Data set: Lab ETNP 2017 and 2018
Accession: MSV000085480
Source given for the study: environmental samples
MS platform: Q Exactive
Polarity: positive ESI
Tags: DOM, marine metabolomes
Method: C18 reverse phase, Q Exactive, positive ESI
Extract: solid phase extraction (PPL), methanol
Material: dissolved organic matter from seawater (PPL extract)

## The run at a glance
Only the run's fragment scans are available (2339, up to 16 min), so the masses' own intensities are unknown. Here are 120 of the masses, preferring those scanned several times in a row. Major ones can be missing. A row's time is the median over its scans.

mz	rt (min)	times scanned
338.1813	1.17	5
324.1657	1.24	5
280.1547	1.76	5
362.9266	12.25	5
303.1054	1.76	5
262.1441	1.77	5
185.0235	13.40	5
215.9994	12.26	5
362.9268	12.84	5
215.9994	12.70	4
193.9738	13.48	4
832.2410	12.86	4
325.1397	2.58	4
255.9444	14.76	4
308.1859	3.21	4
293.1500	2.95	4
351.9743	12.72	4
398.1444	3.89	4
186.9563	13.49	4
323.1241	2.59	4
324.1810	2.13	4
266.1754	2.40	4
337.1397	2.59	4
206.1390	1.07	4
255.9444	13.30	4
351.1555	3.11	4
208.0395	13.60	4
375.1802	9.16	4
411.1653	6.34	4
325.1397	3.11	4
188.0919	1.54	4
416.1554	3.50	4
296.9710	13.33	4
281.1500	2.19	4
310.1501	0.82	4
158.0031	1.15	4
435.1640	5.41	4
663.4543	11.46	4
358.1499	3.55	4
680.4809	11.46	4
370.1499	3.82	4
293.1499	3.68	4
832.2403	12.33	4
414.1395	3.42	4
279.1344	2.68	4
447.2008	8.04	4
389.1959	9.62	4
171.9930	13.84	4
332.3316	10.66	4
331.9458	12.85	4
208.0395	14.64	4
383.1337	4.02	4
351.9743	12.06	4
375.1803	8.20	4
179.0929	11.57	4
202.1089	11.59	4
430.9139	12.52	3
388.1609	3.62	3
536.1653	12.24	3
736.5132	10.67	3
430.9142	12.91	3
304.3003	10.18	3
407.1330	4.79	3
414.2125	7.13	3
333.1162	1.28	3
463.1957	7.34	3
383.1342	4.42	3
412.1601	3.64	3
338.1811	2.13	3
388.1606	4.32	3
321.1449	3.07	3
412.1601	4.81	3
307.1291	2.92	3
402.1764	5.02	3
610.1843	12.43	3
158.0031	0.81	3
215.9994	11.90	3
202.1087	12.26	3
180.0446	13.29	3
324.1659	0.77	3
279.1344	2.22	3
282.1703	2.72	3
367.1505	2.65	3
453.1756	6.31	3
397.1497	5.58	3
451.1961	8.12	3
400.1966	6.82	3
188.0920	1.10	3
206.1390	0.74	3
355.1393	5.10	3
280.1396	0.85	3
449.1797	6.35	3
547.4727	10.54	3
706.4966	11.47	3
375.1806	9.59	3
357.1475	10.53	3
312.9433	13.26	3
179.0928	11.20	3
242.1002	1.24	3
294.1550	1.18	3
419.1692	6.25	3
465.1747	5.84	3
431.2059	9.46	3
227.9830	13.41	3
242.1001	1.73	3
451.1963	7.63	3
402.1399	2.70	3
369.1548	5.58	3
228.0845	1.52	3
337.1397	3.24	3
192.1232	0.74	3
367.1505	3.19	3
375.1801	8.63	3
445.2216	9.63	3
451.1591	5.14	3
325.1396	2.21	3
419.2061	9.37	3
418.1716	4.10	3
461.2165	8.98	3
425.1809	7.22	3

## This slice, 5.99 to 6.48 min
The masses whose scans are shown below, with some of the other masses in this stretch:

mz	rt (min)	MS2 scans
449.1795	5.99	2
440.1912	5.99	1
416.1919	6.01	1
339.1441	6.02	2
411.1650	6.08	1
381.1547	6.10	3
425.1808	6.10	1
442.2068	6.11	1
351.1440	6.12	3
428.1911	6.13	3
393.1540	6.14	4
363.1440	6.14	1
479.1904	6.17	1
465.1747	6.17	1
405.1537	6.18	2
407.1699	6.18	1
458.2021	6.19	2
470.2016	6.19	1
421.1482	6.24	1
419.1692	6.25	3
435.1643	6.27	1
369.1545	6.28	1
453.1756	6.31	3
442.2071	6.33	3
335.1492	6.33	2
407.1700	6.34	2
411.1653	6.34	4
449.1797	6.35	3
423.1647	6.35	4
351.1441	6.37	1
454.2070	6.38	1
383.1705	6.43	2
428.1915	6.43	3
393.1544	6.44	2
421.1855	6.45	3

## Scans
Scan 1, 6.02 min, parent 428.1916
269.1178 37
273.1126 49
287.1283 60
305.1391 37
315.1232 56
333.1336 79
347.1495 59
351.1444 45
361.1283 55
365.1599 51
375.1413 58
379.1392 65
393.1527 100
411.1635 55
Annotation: Likely formula C20H26O9 ([M+NH4]+, ion C20H30NO9+).
Peaks:
- 269.1178 = C17H17O3+
- 287.1283 = C17H19O4+
- 305.1391 = C17H21O5+
- 315.1232 = C18H19O5+
- 333.1336 = C18H21O6+
- 347.1495 = C19H23O6+
- 351.1444 = C18H23O7+ loss of C2H7NO2
- 361.1283 = C19H21O7+
- 365.1599 = C19H25O7+ loss of CH5NO2
- 379.1392 = C19H23O8+

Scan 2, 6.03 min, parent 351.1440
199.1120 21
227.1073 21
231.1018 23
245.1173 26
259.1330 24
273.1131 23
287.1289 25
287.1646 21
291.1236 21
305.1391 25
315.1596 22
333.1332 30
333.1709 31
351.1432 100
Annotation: Likely formula C18H22O7 ([M+H]+, ion C18H23O7+).
Peaks:
- 199.1120 = C14H15O+
- 227.1073 = C15H15O2+
- 231.1018 = C14H15O3+
- 245.1173 = C15H17O3+
- 259.1330 = C16H19O3+ loss of C2H4O4
- 273.1131 = C16H17O4+ loss of C2H6O3
- 287.1289 = C17H19O4+ loss of CH2O2 + H2O
- 291.1236 = C16H19O5+ loss of C2H4O2
- 305.1391 = C17H21O5+ loss of CH2O2
- 333.1332 = C18H21O6+ loss of H2O
- 351.1432 = C18H23O7+ precursor

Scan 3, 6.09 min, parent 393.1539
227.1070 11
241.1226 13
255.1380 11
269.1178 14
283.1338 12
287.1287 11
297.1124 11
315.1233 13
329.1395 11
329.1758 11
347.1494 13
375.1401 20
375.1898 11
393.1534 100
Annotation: Likely formula C20H24O8 ([M+H]+, ion C20H25O8+).
Peaks:
- 227.1070 = C15H15O2+
- 241.1226 = C16H17O2+
- 255.1380 = C17H19O2+
- 269.1178 = C17H17O3+
- 283.1338 = C18H19O3+
- 287.1287 = C17H19O4+
- 297.1124 = C18H17O4+
- 315.1233 = C18H19O5+ loss of C2H6O3
- 329.1395 = C19H21O5+ loss of CH2O2 + H2O
- 347.1494 = C19H23O6+ loss of CH2O2
- 393.1534 = C20H25O8+ precursor

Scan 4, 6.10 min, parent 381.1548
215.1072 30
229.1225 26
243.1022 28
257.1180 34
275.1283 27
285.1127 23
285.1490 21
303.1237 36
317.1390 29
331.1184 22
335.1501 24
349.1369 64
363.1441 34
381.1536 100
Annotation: Likely formula C19H24O8 ([M+H]+, ion C19H25O8+).
Peaks:
- 215.1072 = C14H15O2+
- 229.1225 = C15H17O2+
- 243.1022 = C15H15O3+
- 257.1180 = C16H17O3+
- 275.1283 = C16H19O4+
- 285.1127 = C17H17O4+
- 285.1490 = C18H21O3+ loss of CH4O5
- 303.1237 = C17H19O5+ loss of C2H6O3
- 317.1390 = C18H21O5+ loss of CH2O2 + H2O
- 331.1184 = C18H19O6+
- 335.1501 = C18H23O6+ loss of CH2O2
- 363.1441 = C19H23O7+ loss of H2O
- 381.1536 = C19H25O8+ precursor

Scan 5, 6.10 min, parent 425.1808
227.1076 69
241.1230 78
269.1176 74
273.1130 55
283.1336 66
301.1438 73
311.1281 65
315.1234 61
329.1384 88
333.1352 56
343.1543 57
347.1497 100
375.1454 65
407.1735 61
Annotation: Likely formula C21H28O9 ([M+H]+, ion C21H29O9+).
Peaks:
- 227.1076 = C15H15O2+
- 241.1230 = C16H17O2+
- 273.1130 = C16H17O4+
- 283.1336 = C18H19O3+
- 301.1438 = C18H21O4+
- 311.1281 = C19H19O4+
- 315.1234 = C18H19O5+
- 329.1384 = C19H21O5+
- 343.1543 = C20H23O5+
- 347.1497 = C19H23O6+ loss of C2H6O3
- 375.1454 = C20H23O7+

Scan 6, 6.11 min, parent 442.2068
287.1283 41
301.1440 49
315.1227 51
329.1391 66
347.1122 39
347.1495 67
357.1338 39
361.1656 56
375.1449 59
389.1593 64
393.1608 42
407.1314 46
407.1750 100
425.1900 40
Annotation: Likely formula C21H28O9 ([M+NH4]+, ion C21H32NO9+).
Peaks:
- 301.1440 = C18H21O4+
- 315.1227 = C18H19O5+
- 329.1391 = C19H21O5+
- 347.1122 = C18H19O7+
- 347.1495 = C19H23O6+
- 357.1338 = C20H21O6+
- 361.1656 = C20H25O6+
- 375.1449 = C20H23O7+
- 389.1593 = C21H25O7+ loss of 2 H2O + NH3

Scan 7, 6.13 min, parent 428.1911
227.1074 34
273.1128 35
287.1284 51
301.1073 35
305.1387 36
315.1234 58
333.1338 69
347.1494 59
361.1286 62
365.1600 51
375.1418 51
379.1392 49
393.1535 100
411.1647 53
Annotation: Likely formula C20H26O9 ([M+NH4]+, ion C20H30NO9+).
Peaks:
- 227.1074 = C15H15O2+
- 287.1284 = C17H19O4+
- 301.1073 = C17H17O5+
- 305.1387 = C17H21O5+
- 315.1234 = C18H19O5+
- 333.1338 = C18H21O6+
- 347.1494 = C19H23O6+
- 361.1286 = C19H21O7+
- 365.1600 = C19H25O7+ loss of CH5NO2
- 379.1392 = C19H23O8+
- 411.1647 = C20H27O9+ loss of NH3

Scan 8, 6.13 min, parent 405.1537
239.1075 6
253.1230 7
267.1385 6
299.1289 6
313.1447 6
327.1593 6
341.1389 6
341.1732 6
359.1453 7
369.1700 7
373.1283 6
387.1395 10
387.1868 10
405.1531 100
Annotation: Reads as calcium adduct ion (CaC15H29N2O8+).

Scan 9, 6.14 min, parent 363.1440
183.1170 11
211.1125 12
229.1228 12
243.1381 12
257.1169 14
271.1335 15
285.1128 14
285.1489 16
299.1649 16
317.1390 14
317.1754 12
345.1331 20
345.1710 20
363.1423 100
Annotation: Likely formula C19H22O7 ([M+H]+, ion C19H23O7+).
Peaks:
- 183.1170 = C14H15+
- 211.1125 = C15H15O+
- 229.1228 = C15H17O2+
- 243.1381 = C16H19O2+
- 257.1169 = C16H17O3+
- 271.1335 = C17H19O3+ loss of C2H4O4
- 285.1128 = C17H17O4+ loss of C2H6O3
- 285.1489 = C18H21O3+ loss of CH2O4
- 317.1390 = C18H21O5+ loss of CH2O2
- 345.1331 = C19H21O6+ loss of H2O
- 363.1423 = C19H23O7+ precursor

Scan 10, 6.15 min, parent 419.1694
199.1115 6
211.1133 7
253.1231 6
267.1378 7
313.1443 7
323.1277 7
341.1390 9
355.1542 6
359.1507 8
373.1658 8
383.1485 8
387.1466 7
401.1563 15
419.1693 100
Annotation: Tentative composition C22H27O8+. This scan alone may not settle the call.
Peaks:
- 199.1115 = C14H15O+
- 253.1231 = C17H17O2+
- 267.1378 = C18H19O2+
- 313.1443 = C19H21O4+
- 323.1277 = C20H19O4+
- 341.1390 = C20H21O5+ loss of C2H6O3
- 355.1542 = C21H23O5+ loss of CH2O2 + H2O
- 359.1507 = C20H23O6+ loss of C2H4O2
- 373.1658 = C21H25O6+ loss of CH2O2
- 383.1485 = C22H23O6+ loss of 2 H2O
- 419.1693 = C22H27O8+ precursor

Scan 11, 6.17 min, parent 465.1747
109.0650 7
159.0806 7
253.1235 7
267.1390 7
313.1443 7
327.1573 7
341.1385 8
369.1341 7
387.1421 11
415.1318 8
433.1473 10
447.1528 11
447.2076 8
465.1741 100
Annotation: Tentative composition C23H29O10+. This scan alone may not settle the call.
Peaks:
- 109.0650 = C7H9O+
- 159.0806 = C11H11O+
- 253.1235 = C17H17O2+
- 267.1390 = C18H19O2+
- 313.1443 = C19H21O4+
- 341.1385 = C20H21O5+
- 369.1341 = C21H21O6+
- 465.1741 = C23H29O10+ precursor

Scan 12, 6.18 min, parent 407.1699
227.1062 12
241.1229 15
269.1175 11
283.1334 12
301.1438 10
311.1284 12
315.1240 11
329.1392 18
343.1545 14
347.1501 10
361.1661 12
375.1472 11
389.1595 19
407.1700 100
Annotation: The ion is C21H27O8+. This scan alone may not settle the call.
Peaks:
- 227.1062 = C15H15O2+
- 241.1229 = C16H17O2+
- 269.1175 = C17H17O3+
- 283.1334 = C18H19O3+
- 301.1438 = C18H21O4+
- 311.1284 = C19H19O4+
- 315.1240 = C18H19O5+ loss of C3H8O3
- 329.1392 = C19H21O5+ loss of C2H6O3
- 343.1545 = C20H23O5+ loss of CH2O2 + H2O
- 347.1501 = C19H23O6+ loss of C2H4O2
- 361.1661 = C20H25O6+ loss of CH2O2
- 389.1595 = C21H25O7+ loss of H2O
- 407.1700 = C21H27O8+ precursor

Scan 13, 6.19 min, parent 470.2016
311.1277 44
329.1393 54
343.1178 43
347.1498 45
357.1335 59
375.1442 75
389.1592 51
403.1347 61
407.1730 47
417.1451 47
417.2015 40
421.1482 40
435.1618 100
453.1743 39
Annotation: The ion is C22H32NO10+.
Peaks:
- 311.1277 = C19H19O4+
- 329.1393 = C19H21O5+
- 343.1178 = C19H19O6+
- 347.1498 = C19H23O6+
- 357.1335 = C20H21O6+
- 375.1442 = C20H23O7+
- 389.1592 = C21H25O7+
- 417.2015 = C19H31NO9+•

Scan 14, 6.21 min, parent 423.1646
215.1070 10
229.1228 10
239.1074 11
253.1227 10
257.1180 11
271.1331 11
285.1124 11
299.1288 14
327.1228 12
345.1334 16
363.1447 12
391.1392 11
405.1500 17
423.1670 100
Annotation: Likely formula C21H26O9 ([M+H]+, ion C21H27O9+).
Peaks:
- 215.1070 = C14H15O2+
- 229.1228 = C15H17O2+
- 239.1074 = C16H15O2+
- 253.1227 = C17H17O2+
- 257.1180 = C16H17O3+
- 271.1331 = C17H19O3+
- 285.1124 = C17H17O4+
- 299.1288 = C18H19O4+
- 327.1228 = C19H19O5+
- 345.1334 = C19H21O6+ loss of C2H6O3
- 363.1447 = C19H23O7+ loss of C2H4O2
- 391.1392 = C20H23O8+ loss of CH4O
- 423.1670 = C21H27O9+ precursor

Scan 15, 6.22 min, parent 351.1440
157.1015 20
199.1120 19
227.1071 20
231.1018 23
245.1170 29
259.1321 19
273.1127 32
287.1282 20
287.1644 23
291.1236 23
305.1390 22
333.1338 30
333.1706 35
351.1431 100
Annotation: Likely formula C18H22O7 ([M+H]+, ion C18H23O7+).
Peaks:
- 157.1015 = C12H13+
- 199.1120 = C14H15O+
- 227.1071 = C15H15O2+
- 231.1018 = C14H15O3+
- 245.1170 = C15H17O3+
- 273.1127 = C16H17O4+ loss of C2H6O3
- 287.1282 = C17H19O4+ loss of CH2O2 + H2O
- 291.1236 = C16H19O5+ loss of C2H4O2
- 305.1390 = C17H21O5+ loss of CH2O2
- 333.1338 = C18H21O6+ loss of H2O
- 351.1431 = C18H23O7+ precursor

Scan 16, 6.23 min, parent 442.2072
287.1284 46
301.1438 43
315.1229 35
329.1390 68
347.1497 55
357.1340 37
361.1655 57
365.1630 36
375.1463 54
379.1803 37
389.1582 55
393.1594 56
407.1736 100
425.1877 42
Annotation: Likely formula C21H28O9 ([M+NH4]+, ion C21H32NO9+).
Peaks:
- 301.1438 = C18H21O4+
- 315.1229 = C18H19O5+
- 329.1390 = C19H21O5+
- 347.1497 = C19H23O6+
- 357.1340 = C20H21O6+
- 361.1655 = C20H25O6+

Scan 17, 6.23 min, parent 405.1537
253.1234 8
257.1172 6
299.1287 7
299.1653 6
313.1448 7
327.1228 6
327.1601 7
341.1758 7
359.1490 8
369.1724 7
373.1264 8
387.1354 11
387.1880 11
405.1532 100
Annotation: Reads as calcium adduct ion (CaC15H29N2O8+).

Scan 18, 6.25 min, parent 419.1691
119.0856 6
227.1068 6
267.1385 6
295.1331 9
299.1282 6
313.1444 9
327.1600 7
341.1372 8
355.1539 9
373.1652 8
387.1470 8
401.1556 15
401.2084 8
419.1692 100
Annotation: Likely metal adduct ion.

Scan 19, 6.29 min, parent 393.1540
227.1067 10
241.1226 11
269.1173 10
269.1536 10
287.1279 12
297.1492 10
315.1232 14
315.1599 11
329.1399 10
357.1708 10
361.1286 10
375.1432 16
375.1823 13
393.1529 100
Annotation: Likely formula C20H24O8 ([M+H]+, ion C20H25O8+).
Peaks:
- 227.1067 = C15H15O2+
- 241.1226 = C16H17O2+
- 269.1173 = C17H17O3+
- 269.1536 = C18H21O2+
- 287.1279 = C17H19O4+
- 297.1492 = C19H21O3+ loss of CH4O5
- 315.1232 = C18H19O5+ loss of C2H6O3
- 315.1599 = C19H23O4+ loss of CH2O4
- 329.1399 = C19H21O5+ loss of CH2O2 + H2O
- 361.1286 = C19H21O7+ loss of CH4O
- 375.1432 = C20H23O7+ loss of H2O
- 393.1529 = C20H25O8+ precursor

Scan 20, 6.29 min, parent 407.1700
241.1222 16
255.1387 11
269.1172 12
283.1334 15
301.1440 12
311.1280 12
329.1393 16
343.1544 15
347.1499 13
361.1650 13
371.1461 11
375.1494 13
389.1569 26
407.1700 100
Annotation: Likely formula C21H26O8 ([M+H]+, ion C21H27O8+).
Peaks:
- 241.1222 = C16H17O2+
- 255.1387 = C17H19O2+
- 269.1172 = C17H17O3+
- 283.1334 = C18H19O3+
- 301.1440 = C18H21O4+
- 311.1280 = C19H19O4+
- 329.1393 = C19H21O5+ loss of C2H6O3
- 343.1544 = C20H23O5+ loss of CH2O2 + H2O
- 347.1499 = C19H23O6+ loss of C2H4O2
- 361.1650 = C20H25O6+ loss of CH2O2
- 407.1700 = C21H27O8+ precursor

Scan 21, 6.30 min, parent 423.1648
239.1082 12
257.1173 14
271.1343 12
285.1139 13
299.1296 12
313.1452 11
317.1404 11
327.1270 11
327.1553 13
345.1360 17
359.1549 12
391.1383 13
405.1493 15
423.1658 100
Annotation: Tentative composition C21H27O9+.
Peaks:
- 257.1173 = C16H17O3+
- 271.1343 = C17H19O3+
- 391.1383 = C20H23O8+ loss of CH4O
- 423.1658 = C21H27O9+ precursor

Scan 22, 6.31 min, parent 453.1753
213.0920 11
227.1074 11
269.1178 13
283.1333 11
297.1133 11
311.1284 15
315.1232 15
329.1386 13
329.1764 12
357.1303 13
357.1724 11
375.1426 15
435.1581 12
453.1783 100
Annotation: Tentative composition C22H29O10+.
Peaks:
- 213.0920 = C14H13O2+
- 227.1074 = C15H15O2+
- 269.1178 = C17H17O3+
- 283.1333 = C18H19O3+
- 311.1284 = C19H19O4+
- 315.1232 = C18H19O5+
- 329.1386 = C19H21O5+
- 329.1764 = C20H25O4+
- 453.1783 = C22H29O10+ precursor

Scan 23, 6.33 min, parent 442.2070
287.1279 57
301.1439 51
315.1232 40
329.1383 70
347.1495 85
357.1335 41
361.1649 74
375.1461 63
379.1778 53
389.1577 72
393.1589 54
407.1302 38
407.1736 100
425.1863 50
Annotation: Likely formula C21H28O9 ([M+NH4]+, ion C21H32NO9+).
Peaks:
- 301.1439 = C18H21O4+
- 315.1232 = C18H19O5+
- 329.1383 = C19H21O5+
- 347.1495 = C19H23O6+
- 357.1335 = C20H21O6+
- 361.1649 = C20H25O6+

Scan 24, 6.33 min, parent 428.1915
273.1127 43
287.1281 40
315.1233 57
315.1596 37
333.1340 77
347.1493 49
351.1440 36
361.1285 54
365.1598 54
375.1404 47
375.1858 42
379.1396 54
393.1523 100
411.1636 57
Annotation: Likely formula C20H26O9 ([M+NH4]+, ion C20H30NO9+).
Peaks:
- 287.1281 = C17H19O4+
- 315.1233 = C18H19O5+
- 315.1596 = C19H23O4+
- 333.1340 = C18H21O6+
- 347.1493 = C19H23O6+
- 351.1440 = C18H23O7+ loss of C2H7NO2
- 361.1285 = C19H21O7+
- 365.1598 = C19H25O7+ loss of CH5NO2
- 379.1396 = C19H23O8+

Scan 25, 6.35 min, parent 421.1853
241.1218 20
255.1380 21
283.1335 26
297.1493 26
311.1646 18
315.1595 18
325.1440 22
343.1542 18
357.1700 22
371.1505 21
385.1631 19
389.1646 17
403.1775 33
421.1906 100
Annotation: Likely formula C22H28O8 ([M+H]+, ion C22H29O8+).
Peaks:
- 241.1218 = C16H17O2+
- 255.1380 = C17H19O2+
- 283.1335 = C18H19O3+
- 297.1493 = C19H21O3+
- 311.1646 = C20H23O3+
- 315.1595 = C19H23O4+
- 325.1440 = C20H21O4+
- 343.1542 = C20H23O5+ loss of C2H6O3
- 357.1700 = C21H25O5+ loss of CH2O2 + H2O
- 371.1505 = C21H23O6+
- 421.1906 = C22H29O8+ precursor

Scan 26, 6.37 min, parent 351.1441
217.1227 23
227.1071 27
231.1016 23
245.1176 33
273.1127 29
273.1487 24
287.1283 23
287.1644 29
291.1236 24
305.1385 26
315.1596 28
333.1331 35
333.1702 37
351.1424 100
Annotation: Likely formula C18H22O7 ([M+H]+, ion C18H23O7+).
Peaks:
- 217.1227 = C14H17O2+
- 227.1071 = C15H15O2+
- 231.1016 = C14H15O3+
- 245.1176 = C15H17O3+
- 273.1127 = C16H17O4+ loss of C2H6O3
- 273.1487 = C17H21O3+ loss of CH2O4
- 287.1283 = C17H19O4+ loss of CH2O2 + H2O
- 291.1236 = C16H19O5+ loss of C2H4O2
- 305.1385 = C17H21O5+ loss of CH2O2
- 333.1331 = C18H21O6+ loss of H2O
- 351.1424 = C18H23O7+ precursor

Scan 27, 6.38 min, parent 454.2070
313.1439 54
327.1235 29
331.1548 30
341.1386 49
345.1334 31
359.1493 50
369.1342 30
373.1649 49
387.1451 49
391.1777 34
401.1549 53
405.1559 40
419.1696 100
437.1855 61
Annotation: Likely formula C22H28O9 ([M+NH4]+, ion C22H32NO9+).
Peaks:
- 313.1439 = C19H21O4+
- 327.1235 = C19H19O5+
- 331.1548 = C19H23O5+
- 341.1386 = C20H21O5+
- 345.1334 = C19H21O6+
- 359.1493 = C20H23O6+
- 369.1342 = C21H21O6+
- 373.1649 = C21H25O6+
- 387.1451 = C21H23O7+
- 405.1559 = C21H25O8+
- 419.1696 = C22H27O8+ loss of H2O + NH3

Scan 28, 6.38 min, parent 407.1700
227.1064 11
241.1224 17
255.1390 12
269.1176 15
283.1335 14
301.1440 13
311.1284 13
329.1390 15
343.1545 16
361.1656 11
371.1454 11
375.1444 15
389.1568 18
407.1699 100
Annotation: Likely formula C21H26O8 ([M+H]+, ion C21H27O8+).
Peaks:
- 227.1064 = C15H15O2+
- 241.1224 = C16H17O2+
- 255.1390 = C17H19O2+
- 269.1176 = C17H17O3+
- 283.1335 = C18H19O3+
- 301.1440 = C18H21O4+
- 311.1284 = C19H19O4+
- 329.1390 = C19H21O5+ loss of C2H6O3
- 343.1545 = C20H23O5+ loss of CH2O2 + H2O
- 361.1656 = C20H25O6+ loss of CH2O2
- 375.1444 = C20H23O7+ loss of CH4O
- 407.1699 = C21H27O8+ precursor

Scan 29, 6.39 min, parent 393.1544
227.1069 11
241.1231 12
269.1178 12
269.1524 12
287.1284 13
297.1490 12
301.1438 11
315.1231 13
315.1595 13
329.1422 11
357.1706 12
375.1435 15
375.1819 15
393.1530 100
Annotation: Likely formula C20H24O8 ([M+H]+, ion C20H25O8+).
Peaks:
- 227.1069 = C15H15O2+
- 241.1231 = C16H17O2+
- 269.1178 = C17H17O3+
- 287.1284 = C17H19O4+
- 297.1490 = C19H21O3+ loss of CH4O5
- 301.1438 = C18H21O4+ loss of C2H4O4
- 315.1231 = C18H19O5+ loss of C2H6O3
- 315.1595 = C19H23O4+ loss of CH2O4
- 375.1435 = C20H23O7+ loss of H2O
- 393.1530 = C20H25O8+ precursor

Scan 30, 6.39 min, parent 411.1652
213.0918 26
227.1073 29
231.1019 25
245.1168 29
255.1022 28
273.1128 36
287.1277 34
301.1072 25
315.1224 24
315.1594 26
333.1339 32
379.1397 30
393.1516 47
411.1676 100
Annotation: Likely formula C20H26O9 ([M+H]+, ion C20H27O9+).
Peaks:
- 213.0918 = C14H13O2+
- 227.1073 = C15H15O2+
- 231.1019 = C14H15O3+
- 245.1168 = C15H17O3+
- 273.1128 = C16H17O4+
- 287.1277 = C17H19O4+
- 301.1072 = C17H17O5+
- 315.1224 = C18H19O5+
- 315.1594 = C19H23O4+ loss of CH4O5
- 333.1339 = C18H21O6+ loss of C2H6O3
- 379.1397 = C19H23O8+ loss of CH4O
- 411.1676 = C20H27O9+ precursor

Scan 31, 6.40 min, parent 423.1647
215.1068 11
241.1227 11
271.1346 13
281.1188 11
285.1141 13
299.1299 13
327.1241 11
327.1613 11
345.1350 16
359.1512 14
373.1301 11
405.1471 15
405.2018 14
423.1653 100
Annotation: Tentative composition C21H27O9+.

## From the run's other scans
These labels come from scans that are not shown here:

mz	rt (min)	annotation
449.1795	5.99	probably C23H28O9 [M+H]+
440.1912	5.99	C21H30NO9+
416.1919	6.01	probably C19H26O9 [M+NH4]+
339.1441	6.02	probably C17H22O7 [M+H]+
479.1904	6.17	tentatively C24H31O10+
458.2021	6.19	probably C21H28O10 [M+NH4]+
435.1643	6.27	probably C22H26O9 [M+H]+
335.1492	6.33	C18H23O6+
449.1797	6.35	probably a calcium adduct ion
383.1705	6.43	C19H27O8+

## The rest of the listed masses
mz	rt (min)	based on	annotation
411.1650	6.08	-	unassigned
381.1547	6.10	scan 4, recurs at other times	probably C19H24O8 [M+H]+ (perhaps background, or a peak's tail)
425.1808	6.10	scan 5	probably C21H28O9 [M+H]+
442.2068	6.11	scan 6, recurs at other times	probably C21H28O9 [M+NH4]+ (perhaps background, or a peak's tail)
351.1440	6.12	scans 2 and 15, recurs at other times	probably C18H22O7 [M+H]+ (perhaps background, or a peak's tail)
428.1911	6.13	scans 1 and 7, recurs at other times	probably C20H26O9 [M+NH4]+ (perhaps background, or a peak's tail)
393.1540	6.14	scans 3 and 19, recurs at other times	probably C20H24O8 [M+H]+ (perhaps background, or a peak's tail)
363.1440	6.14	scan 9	probably C19H22O7 [M+H]+
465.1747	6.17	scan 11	tentatively C23H29O10+
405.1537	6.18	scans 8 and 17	probably a calcium adduct ion
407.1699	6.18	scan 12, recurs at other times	probably C21H27O8+ (perhaps background, or a peak's tail)
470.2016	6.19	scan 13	C22H32NO10+
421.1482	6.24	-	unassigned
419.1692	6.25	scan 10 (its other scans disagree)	tentatively C22H27O8+
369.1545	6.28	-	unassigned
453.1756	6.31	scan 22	tentatively C22H29O10+
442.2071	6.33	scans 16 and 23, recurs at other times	probably C21H28O9 [M+NH4]+ (perhaps background, or a peak's tail)
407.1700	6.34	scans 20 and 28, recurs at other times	probably C21H26O8 [M+H]+ (perhaps background, or a peak's tail)
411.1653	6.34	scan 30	probably C20H26O9 [M+H]+
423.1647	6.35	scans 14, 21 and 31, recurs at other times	probably C21H26O9 [M+H]+ (perhaps background, or a peak's tail)
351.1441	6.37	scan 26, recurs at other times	probably C18H22O7 [M+H]+ (perhaps background, or a peak's tail)
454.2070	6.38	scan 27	probably C22H28O9 [M+NH4]+
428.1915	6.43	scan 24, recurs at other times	probably C20H26O9 [M+NH4]+ (perhaps background, or a peak's tail)
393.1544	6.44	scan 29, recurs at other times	probably C20H24O8 [M+H]+ (perhaps background, or a peak's tail)
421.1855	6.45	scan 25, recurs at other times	probably C22H28O8 [M+H]+ (perhaps background, or a peak's tail)